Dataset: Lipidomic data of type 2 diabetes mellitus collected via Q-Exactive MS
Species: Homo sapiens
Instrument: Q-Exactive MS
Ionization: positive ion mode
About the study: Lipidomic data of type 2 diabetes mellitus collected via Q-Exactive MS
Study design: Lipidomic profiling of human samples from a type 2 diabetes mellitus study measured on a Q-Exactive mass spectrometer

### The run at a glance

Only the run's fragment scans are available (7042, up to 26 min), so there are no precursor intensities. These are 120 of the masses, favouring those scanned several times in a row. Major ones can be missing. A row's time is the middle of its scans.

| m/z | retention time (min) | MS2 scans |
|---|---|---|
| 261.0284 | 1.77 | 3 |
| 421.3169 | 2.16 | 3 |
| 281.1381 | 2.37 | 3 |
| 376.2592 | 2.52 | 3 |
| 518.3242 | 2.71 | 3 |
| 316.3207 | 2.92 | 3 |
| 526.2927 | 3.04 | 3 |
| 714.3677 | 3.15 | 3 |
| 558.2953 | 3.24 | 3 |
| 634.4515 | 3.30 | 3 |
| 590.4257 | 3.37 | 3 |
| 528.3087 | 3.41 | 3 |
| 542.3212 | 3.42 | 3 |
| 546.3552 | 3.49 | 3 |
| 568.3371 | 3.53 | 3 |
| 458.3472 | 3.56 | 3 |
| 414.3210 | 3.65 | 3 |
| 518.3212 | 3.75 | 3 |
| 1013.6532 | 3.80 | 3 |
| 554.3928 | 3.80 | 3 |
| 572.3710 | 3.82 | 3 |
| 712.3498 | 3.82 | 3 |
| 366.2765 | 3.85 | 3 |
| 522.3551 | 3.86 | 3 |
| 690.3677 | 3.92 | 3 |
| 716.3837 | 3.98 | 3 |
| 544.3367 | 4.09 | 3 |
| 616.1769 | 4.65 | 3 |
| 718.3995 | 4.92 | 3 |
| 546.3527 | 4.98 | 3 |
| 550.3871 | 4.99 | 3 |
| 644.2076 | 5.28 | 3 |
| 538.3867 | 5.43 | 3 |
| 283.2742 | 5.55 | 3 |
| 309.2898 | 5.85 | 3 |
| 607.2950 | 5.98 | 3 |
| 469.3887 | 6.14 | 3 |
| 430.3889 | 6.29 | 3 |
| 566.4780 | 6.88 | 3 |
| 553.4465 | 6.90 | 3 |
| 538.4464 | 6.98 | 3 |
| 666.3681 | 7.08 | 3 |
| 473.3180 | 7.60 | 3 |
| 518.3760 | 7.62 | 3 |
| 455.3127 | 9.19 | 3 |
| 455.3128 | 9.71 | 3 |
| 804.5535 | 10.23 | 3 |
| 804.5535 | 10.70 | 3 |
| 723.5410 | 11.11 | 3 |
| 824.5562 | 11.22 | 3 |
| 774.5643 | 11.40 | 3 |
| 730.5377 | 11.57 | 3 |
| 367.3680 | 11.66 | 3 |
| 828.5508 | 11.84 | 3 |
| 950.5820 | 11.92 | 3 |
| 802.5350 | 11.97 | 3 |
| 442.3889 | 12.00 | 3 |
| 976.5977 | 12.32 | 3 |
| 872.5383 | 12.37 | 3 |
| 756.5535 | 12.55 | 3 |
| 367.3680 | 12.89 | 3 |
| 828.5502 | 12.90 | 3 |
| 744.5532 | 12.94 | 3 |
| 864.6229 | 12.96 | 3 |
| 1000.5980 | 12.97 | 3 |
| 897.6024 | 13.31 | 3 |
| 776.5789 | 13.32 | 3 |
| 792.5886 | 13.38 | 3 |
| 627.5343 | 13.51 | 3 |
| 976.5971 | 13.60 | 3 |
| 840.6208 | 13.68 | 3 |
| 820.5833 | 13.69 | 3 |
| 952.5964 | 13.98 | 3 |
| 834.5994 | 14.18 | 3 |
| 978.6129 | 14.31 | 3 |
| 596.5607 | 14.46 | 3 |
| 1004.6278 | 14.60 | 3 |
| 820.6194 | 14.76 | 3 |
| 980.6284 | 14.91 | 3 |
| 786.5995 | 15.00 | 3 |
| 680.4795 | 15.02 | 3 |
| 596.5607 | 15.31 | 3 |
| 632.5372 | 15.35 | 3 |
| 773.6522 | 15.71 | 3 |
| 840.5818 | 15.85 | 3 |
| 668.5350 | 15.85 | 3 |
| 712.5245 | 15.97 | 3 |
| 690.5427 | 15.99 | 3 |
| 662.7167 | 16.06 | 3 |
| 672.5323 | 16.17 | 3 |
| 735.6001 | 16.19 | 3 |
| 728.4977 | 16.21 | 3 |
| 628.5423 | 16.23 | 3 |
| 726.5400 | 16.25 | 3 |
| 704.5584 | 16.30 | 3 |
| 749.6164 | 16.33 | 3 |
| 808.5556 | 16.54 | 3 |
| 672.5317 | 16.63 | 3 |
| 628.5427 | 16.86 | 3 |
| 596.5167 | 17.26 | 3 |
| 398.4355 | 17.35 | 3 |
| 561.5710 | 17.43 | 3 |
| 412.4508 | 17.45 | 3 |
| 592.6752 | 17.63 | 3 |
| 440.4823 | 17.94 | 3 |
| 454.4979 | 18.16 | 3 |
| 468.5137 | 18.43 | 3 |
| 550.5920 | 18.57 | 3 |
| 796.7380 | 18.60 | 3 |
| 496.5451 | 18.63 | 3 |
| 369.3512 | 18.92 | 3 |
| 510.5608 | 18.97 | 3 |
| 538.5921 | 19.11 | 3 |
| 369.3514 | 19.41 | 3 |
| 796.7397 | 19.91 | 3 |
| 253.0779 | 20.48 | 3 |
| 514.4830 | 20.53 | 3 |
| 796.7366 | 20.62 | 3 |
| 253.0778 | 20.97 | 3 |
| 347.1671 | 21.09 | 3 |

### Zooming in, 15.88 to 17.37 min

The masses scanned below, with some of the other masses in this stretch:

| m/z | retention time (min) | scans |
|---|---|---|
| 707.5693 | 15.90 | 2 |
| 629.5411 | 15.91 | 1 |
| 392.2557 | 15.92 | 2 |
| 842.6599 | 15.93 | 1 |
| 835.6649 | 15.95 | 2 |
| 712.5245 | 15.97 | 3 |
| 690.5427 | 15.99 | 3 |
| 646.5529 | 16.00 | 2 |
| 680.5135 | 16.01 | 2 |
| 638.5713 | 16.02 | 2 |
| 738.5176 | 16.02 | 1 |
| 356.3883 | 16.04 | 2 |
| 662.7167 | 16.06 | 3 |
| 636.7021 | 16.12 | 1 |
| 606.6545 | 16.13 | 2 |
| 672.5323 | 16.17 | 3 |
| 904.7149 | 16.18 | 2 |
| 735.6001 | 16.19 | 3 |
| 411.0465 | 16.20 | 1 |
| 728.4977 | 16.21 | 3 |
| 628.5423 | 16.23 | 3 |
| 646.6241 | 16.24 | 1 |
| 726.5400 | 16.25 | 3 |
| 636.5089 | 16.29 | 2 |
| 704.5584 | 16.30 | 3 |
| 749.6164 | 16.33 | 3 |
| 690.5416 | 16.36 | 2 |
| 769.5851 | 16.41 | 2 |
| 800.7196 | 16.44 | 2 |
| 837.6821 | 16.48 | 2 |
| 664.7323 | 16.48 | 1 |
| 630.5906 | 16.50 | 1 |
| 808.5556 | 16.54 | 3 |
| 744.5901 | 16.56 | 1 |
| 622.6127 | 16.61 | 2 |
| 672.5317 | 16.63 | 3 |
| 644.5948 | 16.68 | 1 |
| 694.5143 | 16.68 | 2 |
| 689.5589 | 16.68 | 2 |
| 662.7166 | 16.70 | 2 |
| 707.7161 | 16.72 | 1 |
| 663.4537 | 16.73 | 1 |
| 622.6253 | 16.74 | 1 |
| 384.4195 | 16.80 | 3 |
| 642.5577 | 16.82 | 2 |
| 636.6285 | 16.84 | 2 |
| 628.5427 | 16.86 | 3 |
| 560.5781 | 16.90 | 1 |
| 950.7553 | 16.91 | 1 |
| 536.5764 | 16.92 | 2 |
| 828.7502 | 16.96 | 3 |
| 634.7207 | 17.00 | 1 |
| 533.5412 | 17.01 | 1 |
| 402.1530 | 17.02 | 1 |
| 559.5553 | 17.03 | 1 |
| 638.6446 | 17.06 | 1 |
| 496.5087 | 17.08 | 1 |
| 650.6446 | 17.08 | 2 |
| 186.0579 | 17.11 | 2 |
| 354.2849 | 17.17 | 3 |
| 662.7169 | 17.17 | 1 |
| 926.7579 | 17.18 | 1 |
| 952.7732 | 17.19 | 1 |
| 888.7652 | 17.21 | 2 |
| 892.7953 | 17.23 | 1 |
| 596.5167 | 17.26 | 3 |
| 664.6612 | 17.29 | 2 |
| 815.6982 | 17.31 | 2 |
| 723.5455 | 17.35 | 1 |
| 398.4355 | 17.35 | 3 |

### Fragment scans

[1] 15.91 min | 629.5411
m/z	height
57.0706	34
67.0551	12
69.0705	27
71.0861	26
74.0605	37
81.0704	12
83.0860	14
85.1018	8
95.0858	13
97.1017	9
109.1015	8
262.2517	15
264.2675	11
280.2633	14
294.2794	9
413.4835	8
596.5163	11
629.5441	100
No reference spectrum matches. Tentative formulas, best first: C43H69N2O+, score 0.09. Small ions: 109.1015 C8H13+, 97.1017 C7H13+, 95.0858 C7H11+, 85.1018 C6H13+, 83.0860 C6H11+, 81.0704 C6H9+, 74.0605 C3H8NO+, 71.0861 C5H11+, 69.0705 C5H9+, 57.0706 C4H9+.

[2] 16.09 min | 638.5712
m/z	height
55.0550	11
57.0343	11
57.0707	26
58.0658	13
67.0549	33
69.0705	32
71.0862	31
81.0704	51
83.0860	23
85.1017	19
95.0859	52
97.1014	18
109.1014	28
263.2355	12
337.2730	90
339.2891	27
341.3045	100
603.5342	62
Composition C39H76NO5+; not identified further. Confidence 1.00. Class: Glycerolipids.
Annotated peaks:
- m/z 603.5342 C39H71O4+ loss of H2O + NH3
- m/z 339.2891 C21H39O3+
- m/z 109.1014 C8H13+
- m/z 97.1014 C7H13+
- m/z 95.0859 C7H11+
- m/z 85.1017 C6H13+
- m/z 83.0860 C6H11+
- m/z 81.0704 C6H9+
- m/z 71.0862 C5H11+
- m/z 69.0705 C5H9+
- m/z 67.0549 C5H7+
- m/z 57.0707 C4H9+
- m/z 57.0343 C3H5O+
- m/z 55.0550 C4H7+

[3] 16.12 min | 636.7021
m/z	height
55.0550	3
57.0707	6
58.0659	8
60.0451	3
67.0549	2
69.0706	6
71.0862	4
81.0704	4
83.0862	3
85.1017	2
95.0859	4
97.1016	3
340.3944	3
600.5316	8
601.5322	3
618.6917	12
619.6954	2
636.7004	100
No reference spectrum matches. No formula scored well. Small ions: 97.1016 C7H13+, 95.0859 C7H11+, 85.1017 C6H13+, 83.0862 C6H11+, 81.0704 C6H9+, 71.0862 C5H11+, 69.0706 C5H9+, 67.0549 C5H7+.

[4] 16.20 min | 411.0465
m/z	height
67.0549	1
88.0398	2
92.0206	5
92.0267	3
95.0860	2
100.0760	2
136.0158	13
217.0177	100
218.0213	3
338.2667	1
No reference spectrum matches. Tentative formulas, best first: C17H11ClF3N4O3+, score 0.10.

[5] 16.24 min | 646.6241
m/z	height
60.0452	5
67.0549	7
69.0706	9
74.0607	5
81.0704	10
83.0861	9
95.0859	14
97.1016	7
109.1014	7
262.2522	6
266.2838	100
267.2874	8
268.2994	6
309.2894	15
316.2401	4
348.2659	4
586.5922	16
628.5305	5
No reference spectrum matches. No formula scored well. Small ions: 109.1014 C8H13+, 97.1016 C7H13+, 95.0859 C7H11+, 83.0861 C6H11+, 81.0704 C6H9+, 69.0706 C5H9+, 67.0549 C5H7+.

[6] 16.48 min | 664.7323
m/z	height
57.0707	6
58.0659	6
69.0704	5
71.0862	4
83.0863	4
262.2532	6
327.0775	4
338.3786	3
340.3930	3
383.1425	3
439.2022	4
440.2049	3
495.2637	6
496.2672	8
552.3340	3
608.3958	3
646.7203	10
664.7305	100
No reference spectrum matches. No formula scored well. Small ions: 83.0863 C6H11+, 71.0862 C5H11+, 69.0704 C5H9+.

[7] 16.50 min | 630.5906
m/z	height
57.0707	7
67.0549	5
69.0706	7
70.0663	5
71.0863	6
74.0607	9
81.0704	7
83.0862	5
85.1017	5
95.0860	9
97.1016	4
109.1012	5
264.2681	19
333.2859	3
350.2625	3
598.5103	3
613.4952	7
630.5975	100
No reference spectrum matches. No formula scored well. Small ions: 109.1012 C8H13+, 97.1016 C7H13+, 95.0860 C7H11+, 85.1017 C6H13+, 83.0862 C6H11+, 81.0704 C6H9+, 74.0607 C3H8NO+, 67.0549 C5H7+.

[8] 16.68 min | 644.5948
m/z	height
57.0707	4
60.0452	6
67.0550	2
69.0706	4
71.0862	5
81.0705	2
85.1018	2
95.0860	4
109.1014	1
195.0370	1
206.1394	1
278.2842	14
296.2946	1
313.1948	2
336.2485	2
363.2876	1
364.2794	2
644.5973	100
A weak lead: Cer 40:1;O2, C40H79NO3, [M+Na]+. Another ion of the same compound would help confirm this. Confidence 0.82.
Annotated peaks:
- m/z 644.5973 C40H79NNaO3+ (precursor)
- m/z 363.2876 C21H40NaO3+
- m/z 296.2946 C19H38NO+
- m/z 278.2842 C19H36N+
- m/z 109.1014 C8H13+
- m/z 95.0860 C7H11+
- m/z 85.1018 C6H13+
- m/z 81.0705 C6H9+
- m/z 71.0862 C5H11+
- m/z 69.0706 C5H9+
- m/z 67.0550 C5H7+
- m/z 60.0452 C2H6NO+
- m/z 57.0707 C4H9+

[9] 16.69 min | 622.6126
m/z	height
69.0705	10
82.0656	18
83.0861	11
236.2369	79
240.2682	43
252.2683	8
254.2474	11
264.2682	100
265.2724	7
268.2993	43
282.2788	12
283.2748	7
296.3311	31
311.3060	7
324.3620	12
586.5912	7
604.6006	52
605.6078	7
Elutes with scan 8, and the two masses fit one molecule, C40H79NO3, as [M+Na]+ there and [M+H]+ here. Cer 40:1;O2, C40H79NO3, [M+H]+; ceramide by its class-specific fragments. Sum composition; the individual chains are not resolved.
Annotated peaks:
- m/z 296.3311 C20H42N+
- m/z 282.2788 C18H36NO+
- m/z 252.2683 C17H34N+
- m/z 240.2682 C16H34N+
- m/z 236.2369 C16H30N+
- m/z 83.0861 C6H11+
- m/z 82.0656 C5H8N+
- m/z 69.0705 C5H9+

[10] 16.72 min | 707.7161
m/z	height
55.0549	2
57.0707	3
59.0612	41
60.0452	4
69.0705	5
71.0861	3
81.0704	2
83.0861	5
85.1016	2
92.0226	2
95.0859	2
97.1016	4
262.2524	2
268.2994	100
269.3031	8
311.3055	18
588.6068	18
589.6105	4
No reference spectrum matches. No formula scored well. Small ions: 83.0861 C6H11+, 69.0705 C5H9+.

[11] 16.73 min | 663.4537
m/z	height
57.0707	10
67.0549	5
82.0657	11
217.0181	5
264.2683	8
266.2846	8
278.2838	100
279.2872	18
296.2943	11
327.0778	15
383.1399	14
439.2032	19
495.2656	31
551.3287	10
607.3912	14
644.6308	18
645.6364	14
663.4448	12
Ion formula probably C42H64O4P+. This spectrum alone may not be enough to confirm it. Some main peaks are unassigned, so the spectrum may be mixed.

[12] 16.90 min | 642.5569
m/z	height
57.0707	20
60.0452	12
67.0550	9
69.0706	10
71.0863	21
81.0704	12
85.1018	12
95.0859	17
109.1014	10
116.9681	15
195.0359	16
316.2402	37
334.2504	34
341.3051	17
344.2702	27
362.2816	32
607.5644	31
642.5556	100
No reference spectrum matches. Tentative formulas, best first: C40H72N3O3+, score 0.20. Small ions: 109.1014 C8H13+, 95.0859 C7H11+, 85.1018 C6H13+, 81.0704 C6H9+.

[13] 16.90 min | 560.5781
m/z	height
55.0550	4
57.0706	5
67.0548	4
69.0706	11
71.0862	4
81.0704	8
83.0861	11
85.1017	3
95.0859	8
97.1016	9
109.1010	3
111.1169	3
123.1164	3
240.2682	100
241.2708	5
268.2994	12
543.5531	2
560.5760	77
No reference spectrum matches. No formula scored well. Small ions: 97.1016 C7H13+, 95.0859 C7H11+, 83.0861 C6H11+, 81.0704 C6H9+, 69.0706 C5H9+.

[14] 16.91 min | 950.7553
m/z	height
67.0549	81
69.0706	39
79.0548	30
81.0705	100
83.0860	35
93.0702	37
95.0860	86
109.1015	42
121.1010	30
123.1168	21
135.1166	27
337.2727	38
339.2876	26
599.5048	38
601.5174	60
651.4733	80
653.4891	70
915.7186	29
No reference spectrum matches. No formula scored well. Small ions: 135.1166 C10H15+, 123.1168 C9H15+, 121.1010 C9H13+, 109.1015 C8H13+, 95.0860 C7H11+, 93.0702 C7H9+, 83.0860 C6H11+, 81.0705 C6H9+, 79.0548 C6H7+, 69.0706 C5H9+, 67.0549 C5H7+.

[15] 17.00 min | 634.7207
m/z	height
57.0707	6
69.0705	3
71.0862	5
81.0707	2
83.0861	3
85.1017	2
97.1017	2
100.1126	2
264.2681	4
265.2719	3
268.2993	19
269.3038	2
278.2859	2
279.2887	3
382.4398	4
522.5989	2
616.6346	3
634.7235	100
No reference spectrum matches. No formula scored well. Small ions: 100.1126 C6H14N+, 97.1017 C7H13+, 85.1017 C6H13+, 83.0861 C6H11+, 71.0862 C5H11+, 69.0705 C5H9+.

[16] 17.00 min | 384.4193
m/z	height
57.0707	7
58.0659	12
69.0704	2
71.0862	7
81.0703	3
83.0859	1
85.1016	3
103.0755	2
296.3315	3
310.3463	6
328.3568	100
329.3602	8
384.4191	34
Composition C25H54NO+; not identified further.

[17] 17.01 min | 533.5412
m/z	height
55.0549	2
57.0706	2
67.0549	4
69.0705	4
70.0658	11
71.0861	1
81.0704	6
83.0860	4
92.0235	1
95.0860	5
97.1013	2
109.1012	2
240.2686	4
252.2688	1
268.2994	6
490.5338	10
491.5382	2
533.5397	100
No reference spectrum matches. No formula scored well. Small ions: 109.1012 C8H13+, 97.1013 C7H13+, 95.0860 C7H11+, 83.0860 C6H11+, 81.0704 C6H9+, 71.0861 C5H11+, 70.0658 C4H8N+, 69.0705 C5H9+, 67.0549 C5H7+, 57.0706 C4H9+, 55.0549 C4H7+. Commonly read as 70.0658 (proline immonium), though other structures fit.

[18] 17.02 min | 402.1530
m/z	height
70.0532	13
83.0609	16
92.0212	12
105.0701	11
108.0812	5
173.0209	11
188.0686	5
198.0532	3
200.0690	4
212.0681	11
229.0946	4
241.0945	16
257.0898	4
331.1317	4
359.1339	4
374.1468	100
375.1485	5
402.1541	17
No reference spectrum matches. Tentative formulas, best first: C15H22ClN9NaO+, score 0.35. Small ions: 108.0812 C7H10N+, 105.0701 C8H9+, 83.0609 C4H7N2+.

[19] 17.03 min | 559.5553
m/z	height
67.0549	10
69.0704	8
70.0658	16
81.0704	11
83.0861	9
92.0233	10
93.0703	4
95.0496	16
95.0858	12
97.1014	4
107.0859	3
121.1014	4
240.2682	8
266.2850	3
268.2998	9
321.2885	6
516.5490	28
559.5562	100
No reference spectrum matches. No formula scored well. Small ions: 121.1014 C9H13+, 107.0859 C8H11+, 97.1014 C7H13+, 95.0858 C7H11+, 95.0496 C6H7O+, 93.0703 C7H9+, 83.0861 C6H11+, 81.0704 C6H9+, 70.0658 C4H8N+, 69.0704 C5H9+, 67.0549 C5H7+. Commonly read as 70.0658 (proline immonium), though other structures fit.

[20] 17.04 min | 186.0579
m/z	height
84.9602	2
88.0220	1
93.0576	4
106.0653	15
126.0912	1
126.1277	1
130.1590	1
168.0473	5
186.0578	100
Ion formula probably C8H12NO2S+. Confidence 0.62.
Annotated peaks:
- m/z 186.0578 C8H12NO2S+ (precursor)
- m/z 168.0473 C8H10NOS+ loss of H2O
- m/z 126.0912 C7H12NO+ loss of COS
- m/z 106.0653 C7H8N+ loss of CH4O2S
- m/z 93.0576 C6H7N+•
- m/z 88.0220 C3H6NS+ loss of C5H6O2

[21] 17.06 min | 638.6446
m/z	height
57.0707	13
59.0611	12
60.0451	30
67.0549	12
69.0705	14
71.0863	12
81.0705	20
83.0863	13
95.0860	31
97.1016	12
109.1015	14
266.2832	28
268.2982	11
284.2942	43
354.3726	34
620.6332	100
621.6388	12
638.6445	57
Composition C41H84NO3+; not identified further.

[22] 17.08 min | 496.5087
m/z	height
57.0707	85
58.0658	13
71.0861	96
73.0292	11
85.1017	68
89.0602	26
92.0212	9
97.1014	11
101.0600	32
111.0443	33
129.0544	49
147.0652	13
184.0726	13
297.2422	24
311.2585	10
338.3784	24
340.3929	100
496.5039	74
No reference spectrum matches. No formula scored well. Small ions: 111.0443 C6H7O2+, 101.0600 C5H9O2+, 97.1014 C7H13+, 89.0602 C4H9O2+, 85.1017 C6H13+, 71.0861 C5H11+. Commonly read as 89.0602 (polyethylene glycol unit), though other structures fit.

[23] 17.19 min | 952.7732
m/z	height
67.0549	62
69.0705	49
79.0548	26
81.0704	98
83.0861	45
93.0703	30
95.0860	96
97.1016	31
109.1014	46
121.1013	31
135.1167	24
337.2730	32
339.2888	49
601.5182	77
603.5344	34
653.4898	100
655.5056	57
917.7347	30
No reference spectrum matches. No formula scored well. Small ions: 135.1167 C10H15+, 121.1013 C9H13+, 109.1014 C8H13+, 97.1016 C7H13+, 95.0860 C7H11+, 93.0703 C7H9+, 83.0861 C6H11+, 81.0704 C6H9+, 79.0548 C6H7+, 69.0705 C5H9+, 67.0549 C5H7+.

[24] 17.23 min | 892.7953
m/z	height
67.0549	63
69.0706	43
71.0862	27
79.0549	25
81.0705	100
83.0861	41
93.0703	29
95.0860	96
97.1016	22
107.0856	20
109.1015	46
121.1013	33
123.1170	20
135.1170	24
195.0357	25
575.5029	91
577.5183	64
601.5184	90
Ion formula probably C55H106NO7+.
Annotated peaks:
- m/z 575.5029 C37H67O4+
- m/z 135.1170 C10H15+
- m/z 123.1170 C9H15+
- m/z 121.1013 C9H13+
- m/z 109.1015 C8H13+
- m/z 107.0856 C8H11+
- m/z 97.1016 C7H13+
- m/z 95.0860 C7H11+
- m/z 93.0703 C7H9+
- m/z 83.0861 C6H11+
- m/z 81.0705 C6H9+
- m/z 79.0549 C6H7+
- m/z 71.0862 C5H11+
- m/z 69.0706 C5H9+
- m/z 67.0549 C5H7+

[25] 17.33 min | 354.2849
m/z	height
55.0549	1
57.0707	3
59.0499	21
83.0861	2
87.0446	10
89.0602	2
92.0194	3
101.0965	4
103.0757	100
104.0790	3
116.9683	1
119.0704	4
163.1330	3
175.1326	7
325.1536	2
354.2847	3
Ion C17H40NO6+, likely [M+NH4]+ of C17H36O6; structure open. Confidence 0.95.
Annotated peaks:
- m/z 354.2847 C17H40NO6+ (precursor)
- m/z 175.1326 C9H19O3+
- m/z 103.0757 C5H11O2+
- m/z 101.0965 C6H13O+
- m/z 87.0446 C4H7O2+
- m/z 59.0499 C3H7O+
Ranked candidates for C17H36O6 [M+NH4]+:
- CCCCOCCOCCOCOCCOCCOCCCC (0.42)
- none of these (0.58)

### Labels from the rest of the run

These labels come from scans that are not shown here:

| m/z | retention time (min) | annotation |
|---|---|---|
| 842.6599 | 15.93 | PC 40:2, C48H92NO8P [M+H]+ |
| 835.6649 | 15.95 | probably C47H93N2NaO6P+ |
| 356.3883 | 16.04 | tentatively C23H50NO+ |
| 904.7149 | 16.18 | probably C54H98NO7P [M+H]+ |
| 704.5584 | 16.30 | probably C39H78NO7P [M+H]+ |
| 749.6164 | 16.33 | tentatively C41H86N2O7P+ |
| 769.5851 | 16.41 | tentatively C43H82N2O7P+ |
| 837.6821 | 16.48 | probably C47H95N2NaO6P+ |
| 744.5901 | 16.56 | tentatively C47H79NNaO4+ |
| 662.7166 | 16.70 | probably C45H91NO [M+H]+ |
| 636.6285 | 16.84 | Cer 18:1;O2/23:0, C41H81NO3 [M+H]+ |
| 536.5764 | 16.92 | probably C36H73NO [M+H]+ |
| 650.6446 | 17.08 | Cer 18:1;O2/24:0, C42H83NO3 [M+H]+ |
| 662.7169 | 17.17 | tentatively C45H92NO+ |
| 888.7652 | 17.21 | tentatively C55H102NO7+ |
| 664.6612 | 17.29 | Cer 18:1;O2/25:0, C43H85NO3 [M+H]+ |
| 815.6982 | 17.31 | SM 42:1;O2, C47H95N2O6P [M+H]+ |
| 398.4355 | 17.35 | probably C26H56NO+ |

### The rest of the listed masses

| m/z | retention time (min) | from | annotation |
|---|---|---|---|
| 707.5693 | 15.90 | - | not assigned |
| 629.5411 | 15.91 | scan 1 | not assigned |
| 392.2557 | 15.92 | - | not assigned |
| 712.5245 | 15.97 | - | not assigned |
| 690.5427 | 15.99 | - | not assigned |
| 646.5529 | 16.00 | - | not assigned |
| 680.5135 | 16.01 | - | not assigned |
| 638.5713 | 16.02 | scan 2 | C39H76NO5+ |
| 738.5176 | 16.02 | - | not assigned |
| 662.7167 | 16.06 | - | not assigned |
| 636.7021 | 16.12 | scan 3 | not assigned |
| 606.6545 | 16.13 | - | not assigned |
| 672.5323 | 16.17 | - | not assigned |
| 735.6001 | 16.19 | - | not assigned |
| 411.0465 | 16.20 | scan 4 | not assigned |
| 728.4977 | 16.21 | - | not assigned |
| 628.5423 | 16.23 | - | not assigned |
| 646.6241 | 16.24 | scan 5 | not assigned |
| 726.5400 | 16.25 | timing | probably [M+Na]+ of the molecule that gives 704.5584 (C39H78NO7P) |
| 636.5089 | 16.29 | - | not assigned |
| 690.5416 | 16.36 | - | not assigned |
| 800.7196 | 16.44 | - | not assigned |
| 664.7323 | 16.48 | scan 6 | not assigned |
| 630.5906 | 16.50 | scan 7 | not assigned |
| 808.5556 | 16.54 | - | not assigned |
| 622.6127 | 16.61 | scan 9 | Cer 40:1;O2, C40H79NO3 [M+H]+ |
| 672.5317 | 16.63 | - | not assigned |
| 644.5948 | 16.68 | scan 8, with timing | probably [M+Na]+ of the molecule that gives 622.6127 (Cer 40:1;O2) |
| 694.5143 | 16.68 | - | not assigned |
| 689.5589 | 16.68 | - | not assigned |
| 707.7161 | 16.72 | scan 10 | not assigned |
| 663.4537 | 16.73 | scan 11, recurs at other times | tentatively C42H64O4P+ (the spectrum may be mixed) (perhaps background, or a peak's tail) |
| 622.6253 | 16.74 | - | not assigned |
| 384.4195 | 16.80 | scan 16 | probably C25H54NO+ |
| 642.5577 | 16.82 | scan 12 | not assigned |
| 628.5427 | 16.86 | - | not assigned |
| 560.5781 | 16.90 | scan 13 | not assigned |
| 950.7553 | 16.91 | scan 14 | not assigned |
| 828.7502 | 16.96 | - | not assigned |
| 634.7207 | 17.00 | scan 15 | not assigned |
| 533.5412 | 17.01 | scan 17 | not assigned |
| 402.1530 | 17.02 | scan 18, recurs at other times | not assigned (perhaps background, or a peak's tail) |
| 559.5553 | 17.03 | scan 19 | not assigned |
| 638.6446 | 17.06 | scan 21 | probably C41H84NO3+ |
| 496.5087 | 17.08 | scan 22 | not assigned |
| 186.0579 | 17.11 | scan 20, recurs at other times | tentatively C8H12NO2S+ (perhaps background, or a peak's tail) |
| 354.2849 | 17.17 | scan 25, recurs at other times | probably C17H36O6 [M+NH4]+ (perhaps background, or a peak's tail) |
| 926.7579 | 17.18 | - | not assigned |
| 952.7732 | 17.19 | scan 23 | not assigned |
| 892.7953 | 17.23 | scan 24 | tentatively C55H106NO7+ |
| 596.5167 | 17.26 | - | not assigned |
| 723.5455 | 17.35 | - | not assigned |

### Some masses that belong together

- At 16.30 min, 2 masses probably come from one molecule, C39H78NO7P: 704.5584 [M+H]+ and 726.5400 [M+Na]+.
- At 16.61 min, 2 masses probably come from one molecule, Cer 40:1;O2 (C40H79NO3): 622.6127 [M+H]+ and 644.5948 [M+Na]+.